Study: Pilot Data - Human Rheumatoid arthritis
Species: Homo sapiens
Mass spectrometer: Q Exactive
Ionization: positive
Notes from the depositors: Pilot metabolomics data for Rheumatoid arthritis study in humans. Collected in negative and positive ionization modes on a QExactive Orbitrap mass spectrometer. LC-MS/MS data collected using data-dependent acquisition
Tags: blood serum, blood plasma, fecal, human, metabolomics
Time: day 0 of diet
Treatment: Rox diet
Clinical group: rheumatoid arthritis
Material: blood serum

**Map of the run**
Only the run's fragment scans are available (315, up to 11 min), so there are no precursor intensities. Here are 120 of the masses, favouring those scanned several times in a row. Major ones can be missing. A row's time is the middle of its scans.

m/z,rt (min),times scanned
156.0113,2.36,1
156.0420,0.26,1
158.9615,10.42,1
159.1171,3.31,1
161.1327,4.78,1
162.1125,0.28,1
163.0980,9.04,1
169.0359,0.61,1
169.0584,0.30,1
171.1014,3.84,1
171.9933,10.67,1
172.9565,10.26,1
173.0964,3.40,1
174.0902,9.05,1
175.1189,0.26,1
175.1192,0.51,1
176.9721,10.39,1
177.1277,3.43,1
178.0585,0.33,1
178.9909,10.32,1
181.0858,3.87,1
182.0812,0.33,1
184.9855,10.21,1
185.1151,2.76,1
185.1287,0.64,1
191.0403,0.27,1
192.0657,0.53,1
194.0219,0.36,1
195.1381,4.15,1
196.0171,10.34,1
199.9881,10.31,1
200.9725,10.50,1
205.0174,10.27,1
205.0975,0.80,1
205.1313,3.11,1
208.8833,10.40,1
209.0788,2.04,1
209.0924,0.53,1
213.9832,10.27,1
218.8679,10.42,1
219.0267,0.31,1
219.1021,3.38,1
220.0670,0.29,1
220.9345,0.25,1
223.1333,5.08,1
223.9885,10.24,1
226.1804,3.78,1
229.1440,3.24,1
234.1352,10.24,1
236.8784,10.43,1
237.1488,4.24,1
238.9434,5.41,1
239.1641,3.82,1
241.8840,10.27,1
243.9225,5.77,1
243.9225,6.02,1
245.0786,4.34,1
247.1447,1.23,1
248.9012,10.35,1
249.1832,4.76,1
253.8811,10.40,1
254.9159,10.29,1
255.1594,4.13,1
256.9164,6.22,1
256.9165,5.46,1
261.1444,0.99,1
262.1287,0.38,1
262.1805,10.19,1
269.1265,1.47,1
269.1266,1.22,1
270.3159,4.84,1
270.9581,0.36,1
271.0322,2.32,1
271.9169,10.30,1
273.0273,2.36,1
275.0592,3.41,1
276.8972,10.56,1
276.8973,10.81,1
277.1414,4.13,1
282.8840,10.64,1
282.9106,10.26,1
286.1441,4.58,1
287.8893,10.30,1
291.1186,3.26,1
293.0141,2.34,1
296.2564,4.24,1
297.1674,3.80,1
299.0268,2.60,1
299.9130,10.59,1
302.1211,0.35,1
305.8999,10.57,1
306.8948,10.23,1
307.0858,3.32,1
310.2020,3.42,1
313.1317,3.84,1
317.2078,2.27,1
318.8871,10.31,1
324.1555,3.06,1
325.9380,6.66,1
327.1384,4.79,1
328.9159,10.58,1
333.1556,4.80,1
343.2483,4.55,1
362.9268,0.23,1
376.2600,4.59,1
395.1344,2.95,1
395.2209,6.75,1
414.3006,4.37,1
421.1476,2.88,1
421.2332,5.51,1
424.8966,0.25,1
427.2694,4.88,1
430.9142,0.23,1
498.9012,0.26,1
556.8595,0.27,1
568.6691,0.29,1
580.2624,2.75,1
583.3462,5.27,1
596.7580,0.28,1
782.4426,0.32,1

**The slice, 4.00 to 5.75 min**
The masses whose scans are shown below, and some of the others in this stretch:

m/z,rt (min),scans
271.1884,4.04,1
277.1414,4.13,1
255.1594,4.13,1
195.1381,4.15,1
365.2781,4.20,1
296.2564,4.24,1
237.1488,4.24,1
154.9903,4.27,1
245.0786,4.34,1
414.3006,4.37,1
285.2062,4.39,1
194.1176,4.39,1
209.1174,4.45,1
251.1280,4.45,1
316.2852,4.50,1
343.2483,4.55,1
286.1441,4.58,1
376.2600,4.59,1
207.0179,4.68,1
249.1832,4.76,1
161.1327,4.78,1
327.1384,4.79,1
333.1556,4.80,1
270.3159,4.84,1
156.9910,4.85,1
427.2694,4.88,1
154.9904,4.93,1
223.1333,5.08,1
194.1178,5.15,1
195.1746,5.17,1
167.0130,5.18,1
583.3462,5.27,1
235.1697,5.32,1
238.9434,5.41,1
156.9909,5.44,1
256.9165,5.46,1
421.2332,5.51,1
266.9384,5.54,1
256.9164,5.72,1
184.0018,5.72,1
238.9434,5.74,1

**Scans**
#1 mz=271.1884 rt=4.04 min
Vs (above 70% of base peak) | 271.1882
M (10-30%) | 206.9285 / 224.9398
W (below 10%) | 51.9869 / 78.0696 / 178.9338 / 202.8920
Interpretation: Likely inorganic or metal-containing ion.

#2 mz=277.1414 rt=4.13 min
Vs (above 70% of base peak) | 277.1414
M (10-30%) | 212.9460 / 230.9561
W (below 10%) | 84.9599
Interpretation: The ion is C14H22NaO4+. Another ion of the same compound would help confirm this.

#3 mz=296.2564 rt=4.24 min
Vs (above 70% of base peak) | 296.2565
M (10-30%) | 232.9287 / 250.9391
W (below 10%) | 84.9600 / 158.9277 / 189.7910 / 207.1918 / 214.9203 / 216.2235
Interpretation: Likely inorganic or metal-containing ion. A better scan would help confirm this.

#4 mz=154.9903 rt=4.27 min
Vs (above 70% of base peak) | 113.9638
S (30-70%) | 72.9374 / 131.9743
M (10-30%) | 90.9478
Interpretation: Likely inorganic or metal-containing ion.

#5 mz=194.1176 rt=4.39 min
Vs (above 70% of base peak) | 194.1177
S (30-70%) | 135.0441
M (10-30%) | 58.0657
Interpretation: Tentatively (4-carboxyphenyl)methyl-trimethylazanium, C[N+](C)(C)Cc1ccc(C(=O)O)cc1 (C11H16NO2, [M]+).
Peak formulas, by exact mass: 194.1177: C11H16NO2+ (precursor) | 135.0441: C8H7O2+ (loss of C3H9N) | 58.0657: C3H8N+
Chance of each structure for C11H16NO2 [M]+: (4-carboxyphenyl)methyl-trimethylazanium, C[N+](C)(C)Cc1ccc(C(=O)O)cc1: 0.58 | (3-carboxyphenyl)methyl-trimethylazanium, C[N+](C)(C)Cc1cccc(C(=O)O)c1: 0.06 | something else: 0.36

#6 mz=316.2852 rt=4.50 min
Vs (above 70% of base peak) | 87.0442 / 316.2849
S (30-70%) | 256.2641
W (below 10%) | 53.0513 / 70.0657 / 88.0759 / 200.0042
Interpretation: Tentatively 2-[dodecyl(2-hydroxyethyl)amino]ethyl acetate, CCCCCCCCCCCCN(CCO)CCOC(C)=O or a related isomer (C18H37NO3, [M+H]+).
Peak formulas, by exact mass: 316.2849: C18H38NO3+ (precursor) | 256.2641: C16H34NO+ (loss of C2H4O2) | 88.0759: C4H10NO+ | 87.0442: C4H7O2+ | 70.0657: C4H8N+

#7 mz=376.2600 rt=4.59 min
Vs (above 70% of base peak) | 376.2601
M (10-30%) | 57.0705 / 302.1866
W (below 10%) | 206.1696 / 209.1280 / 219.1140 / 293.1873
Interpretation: Likely CC(C)(C)C(=O)Nc1cc(NC(=O)C(C)(C)C)cc(NC(=O)C(C)(C)C)c1 (C21H33N3O3, [M+H]+).
Peak formulas, by exact mass: 376.2601: C21H34N3O3+ (precursor) | 302.1866: C17H24N3O2+ (loss of C4H10O) | 293.1873: C16H25N2O3+ (loss of C5H9N) | 219.1140: C12H15N2O2+ | 209.1280: C11H17N2O2+ | 57.0705: C4H9+ (*C(C)(C)C)
Chance of each structure for C21H33N3O3 [M+H]+: CC(C)(C)C(=O)Nc1cc(NC(=O)C(C)(C)C)cc(NC(=O)C(C)(C)C)c1: 0.71 | something else: 0.29

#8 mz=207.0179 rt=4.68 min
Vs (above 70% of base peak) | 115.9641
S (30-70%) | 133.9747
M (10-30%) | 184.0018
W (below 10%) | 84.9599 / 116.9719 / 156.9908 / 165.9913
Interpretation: Likely inorganic or metal-containing ion. A better scan would help confirm this.

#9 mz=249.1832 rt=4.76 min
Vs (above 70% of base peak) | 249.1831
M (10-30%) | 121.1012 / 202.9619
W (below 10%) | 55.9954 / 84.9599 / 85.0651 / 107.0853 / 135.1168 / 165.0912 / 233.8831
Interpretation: Small ions: 135.1168 C10H15+, 121.1012 C9H13+, 107.0853 C8H11+, 85.0651 C5H9O+. No formula scored well. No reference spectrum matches.

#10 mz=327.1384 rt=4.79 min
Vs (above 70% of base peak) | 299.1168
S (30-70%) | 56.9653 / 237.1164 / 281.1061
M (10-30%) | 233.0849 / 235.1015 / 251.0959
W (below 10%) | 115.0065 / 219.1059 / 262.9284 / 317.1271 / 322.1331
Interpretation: Likely calcium adduct ion: CaC17H23N2O2+.

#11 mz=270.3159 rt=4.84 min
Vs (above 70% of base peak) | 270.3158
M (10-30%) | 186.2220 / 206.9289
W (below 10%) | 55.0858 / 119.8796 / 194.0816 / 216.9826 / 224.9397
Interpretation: The ion is C18H40N+. A better scan would help confirm this.

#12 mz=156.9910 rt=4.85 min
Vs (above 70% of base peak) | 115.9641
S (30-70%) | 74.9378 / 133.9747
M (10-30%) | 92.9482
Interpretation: Likely inorganic or metal-containing ion.

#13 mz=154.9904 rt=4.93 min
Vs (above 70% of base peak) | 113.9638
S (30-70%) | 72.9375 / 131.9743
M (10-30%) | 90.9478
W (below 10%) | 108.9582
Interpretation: Likely inorganic or metal-containing ion.

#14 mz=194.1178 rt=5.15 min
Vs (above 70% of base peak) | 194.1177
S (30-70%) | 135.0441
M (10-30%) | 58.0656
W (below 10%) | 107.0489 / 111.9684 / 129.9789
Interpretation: Tentatively (4-carboxyphenyl)methyl-trimethylazanium, C[N+](C)(C)Cc1ccc(C(=O)O)cc1 (C11H16NO2, [M]+).
Peak formulas, by exact mass: 194.1177: C11H16NO2+ (precursor) | 135.0441: C8H7O2+ (loss of C3H9N) | 107.0489: C7H7O+ (loss of C4H9NO) | 58.0656: C3H8N+
Chance of each structure for C11H16NO2 [M]+: (4-carboxyphenyl)methyl-trimethylazanium, C[N+](C)(C)Cc1ccc(C(=O)O)cc1: 0.58 | (3-carboxyphenyl)methyl-trimethylazanium, C[N+](C)(C)Cc1cccc(C(=O)O)c1: 0.06 | something else: 0.36

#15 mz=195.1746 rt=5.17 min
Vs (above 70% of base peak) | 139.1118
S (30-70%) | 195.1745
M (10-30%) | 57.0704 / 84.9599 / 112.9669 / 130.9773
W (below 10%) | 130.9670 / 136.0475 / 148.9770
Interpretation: Ion C13H23O+, likely [M+H]+ of C13H22O; structure open.
Peak formulas, by exact mass: 195.1745: C13H23O+ (precursor) | 139.1118: C9H15O+ (loss of C4H8) | 57.0704: C4H9+

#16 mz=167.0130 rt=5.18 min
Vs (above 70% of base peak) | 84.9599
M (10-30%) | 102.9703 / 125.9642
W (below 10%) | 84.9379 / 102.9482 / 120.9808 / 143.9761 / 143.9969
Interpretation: Likely inorganic or metal-containing ion.

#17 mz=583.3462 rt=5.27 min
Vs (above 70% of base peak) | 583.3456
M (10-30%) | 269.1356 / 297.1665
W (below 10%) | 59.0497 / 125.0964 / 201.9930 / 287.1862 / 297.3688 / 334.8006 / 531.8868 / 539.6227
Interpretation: Small ions: 125.0964 C8H13O+, 59.0497 C3H7O+. No formula scored well. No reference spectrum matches.

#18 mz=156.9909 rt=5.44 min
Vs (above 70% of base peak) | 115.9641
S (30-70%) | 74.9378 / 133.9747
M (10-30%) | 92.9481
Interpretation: Likely inorganic or metal-containing ion.

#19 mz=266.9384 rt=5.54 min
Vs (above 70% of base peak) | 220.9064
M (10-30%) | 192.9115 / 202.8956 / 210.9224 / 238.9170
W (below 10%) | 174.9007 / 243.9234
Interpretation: Likely inorganic or metal-containing ion.

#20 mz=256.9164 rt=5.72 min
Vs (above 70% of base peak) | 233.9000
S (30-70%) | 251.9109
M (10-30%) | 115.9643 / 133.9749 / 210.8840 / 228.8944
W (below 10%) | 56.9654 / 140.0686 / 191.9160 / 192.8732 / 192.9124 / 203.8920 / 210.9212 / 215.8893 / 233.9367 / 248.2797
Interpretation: Likely inorganic or metal-containing ion.

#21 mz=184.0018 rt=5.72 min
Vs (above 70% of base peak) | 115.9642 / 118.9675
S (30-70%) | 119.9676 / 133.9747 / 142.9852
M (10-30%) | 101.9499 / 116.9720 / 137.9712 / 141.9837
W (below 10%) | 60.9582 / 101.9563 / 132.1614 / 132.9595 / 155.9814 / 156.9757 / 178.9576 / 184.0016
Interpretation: Likely inorganic or metal-containing ion.

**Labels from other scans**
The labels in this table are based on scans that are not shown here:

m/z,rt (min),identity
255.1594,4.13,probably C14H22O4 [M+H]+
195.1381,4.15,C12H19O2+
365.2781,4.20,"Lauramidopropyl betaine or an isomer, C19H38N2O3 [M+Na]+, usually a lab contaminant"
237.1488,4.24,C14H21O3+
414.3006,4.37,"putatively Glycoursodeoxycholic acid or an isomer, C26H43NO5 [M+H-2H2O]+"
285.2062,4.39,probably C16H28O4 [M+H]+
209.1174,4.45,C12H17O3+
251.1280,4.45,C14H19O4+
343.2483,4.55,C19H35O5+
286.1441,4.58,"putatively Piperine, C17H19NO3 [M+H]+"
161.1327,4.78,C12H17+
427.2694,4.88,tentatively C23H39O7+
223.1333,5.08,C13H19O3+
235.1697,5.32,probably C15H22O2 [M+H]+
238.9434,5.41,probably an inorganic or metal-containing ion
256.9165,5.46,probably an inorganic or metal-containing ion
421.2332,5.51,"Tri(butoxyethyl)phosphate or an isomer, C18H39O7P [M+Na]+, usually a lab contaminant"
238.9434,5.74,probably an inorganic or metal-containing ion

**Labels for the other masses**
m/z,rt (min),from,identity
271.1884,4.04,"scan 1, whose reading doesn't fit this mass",unassigned
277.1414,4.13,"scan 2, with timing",probably [M+Na]+ of the molecule that gives 255.1594 (C14H22O4)
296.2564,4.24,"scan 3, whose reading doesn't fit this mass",unassigned
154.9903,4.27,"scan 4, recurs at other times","probably an inorganic or metal-containing ion (perhaps background, or a peak's tail)"
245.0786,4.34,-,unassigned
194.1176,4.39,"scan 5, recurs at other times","tentatively (4-carboxyphenyl)methyl-trimethylazanium, C11H16NO2 [M]+, usually a lab contaminant (perhaps background, or a peak's tail)"
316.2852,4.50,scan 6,"tentatively 2-[dodecyl(2-hydroxyethyl)amino]ethyl acetate or an isomer, C18H37NO3 [M+H]+, usually a lab contaminant"
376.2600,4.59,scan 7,"likely CC(C)(C)C(=O)Nc1cc(NC(=O)C(C)(C)C)cc(NC(=O)C(C)(C)C)c1, C21H33N3O3 [M+H]+, usually a lab contaminant"
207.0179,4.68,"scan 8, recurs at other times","probably an inorganic or metal-containing ion (perhaps background, or a peak's tail)"
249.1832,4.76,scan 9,unassigned
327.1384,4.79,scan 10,probably a calcium adduct ion
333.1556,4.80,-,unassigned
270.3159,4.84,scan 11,probably C18H40N+
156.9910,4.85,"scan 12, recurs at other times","probably an inorganic or metal-containing ion (perhaps background, or a peak's tail)"
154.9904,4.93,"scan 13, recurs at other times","probably an inorganic or metal-containing ion (perhaps background, or a peak's tail)"
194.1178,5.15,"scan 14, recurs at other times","tentatively (4-carboxyphenyl)methyl-trimethylazanium, C11H16NO2 [M]+, usually a lab contaminant (perhaps background, or a peak's tail)"
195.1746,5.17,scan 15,probably C13H22O [M+H]+
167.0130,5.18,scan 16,probably an inorganic or metal-containing ion
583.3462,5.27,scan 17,unassigned
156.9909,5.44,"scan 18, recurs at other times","probably an inorganic or metal-containing ion (perhaps background, or a peak's tail)"
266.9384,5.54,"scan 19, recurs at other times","probably an inorganic or metal-containing ion (perhaps background, or a peak's tail)"
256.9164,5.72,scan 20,probably an inorganic or metal-containing ion
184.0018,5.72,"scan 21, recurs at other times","probably an inorganic or metal-containing ion (perhaps background, or a peak's tail)"

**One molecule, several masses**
- At 4.13 min, 2 masses probably come from one molecule, C14H22O4: 255.1594 [M+H]+ and 277.1414 [M+Na]+.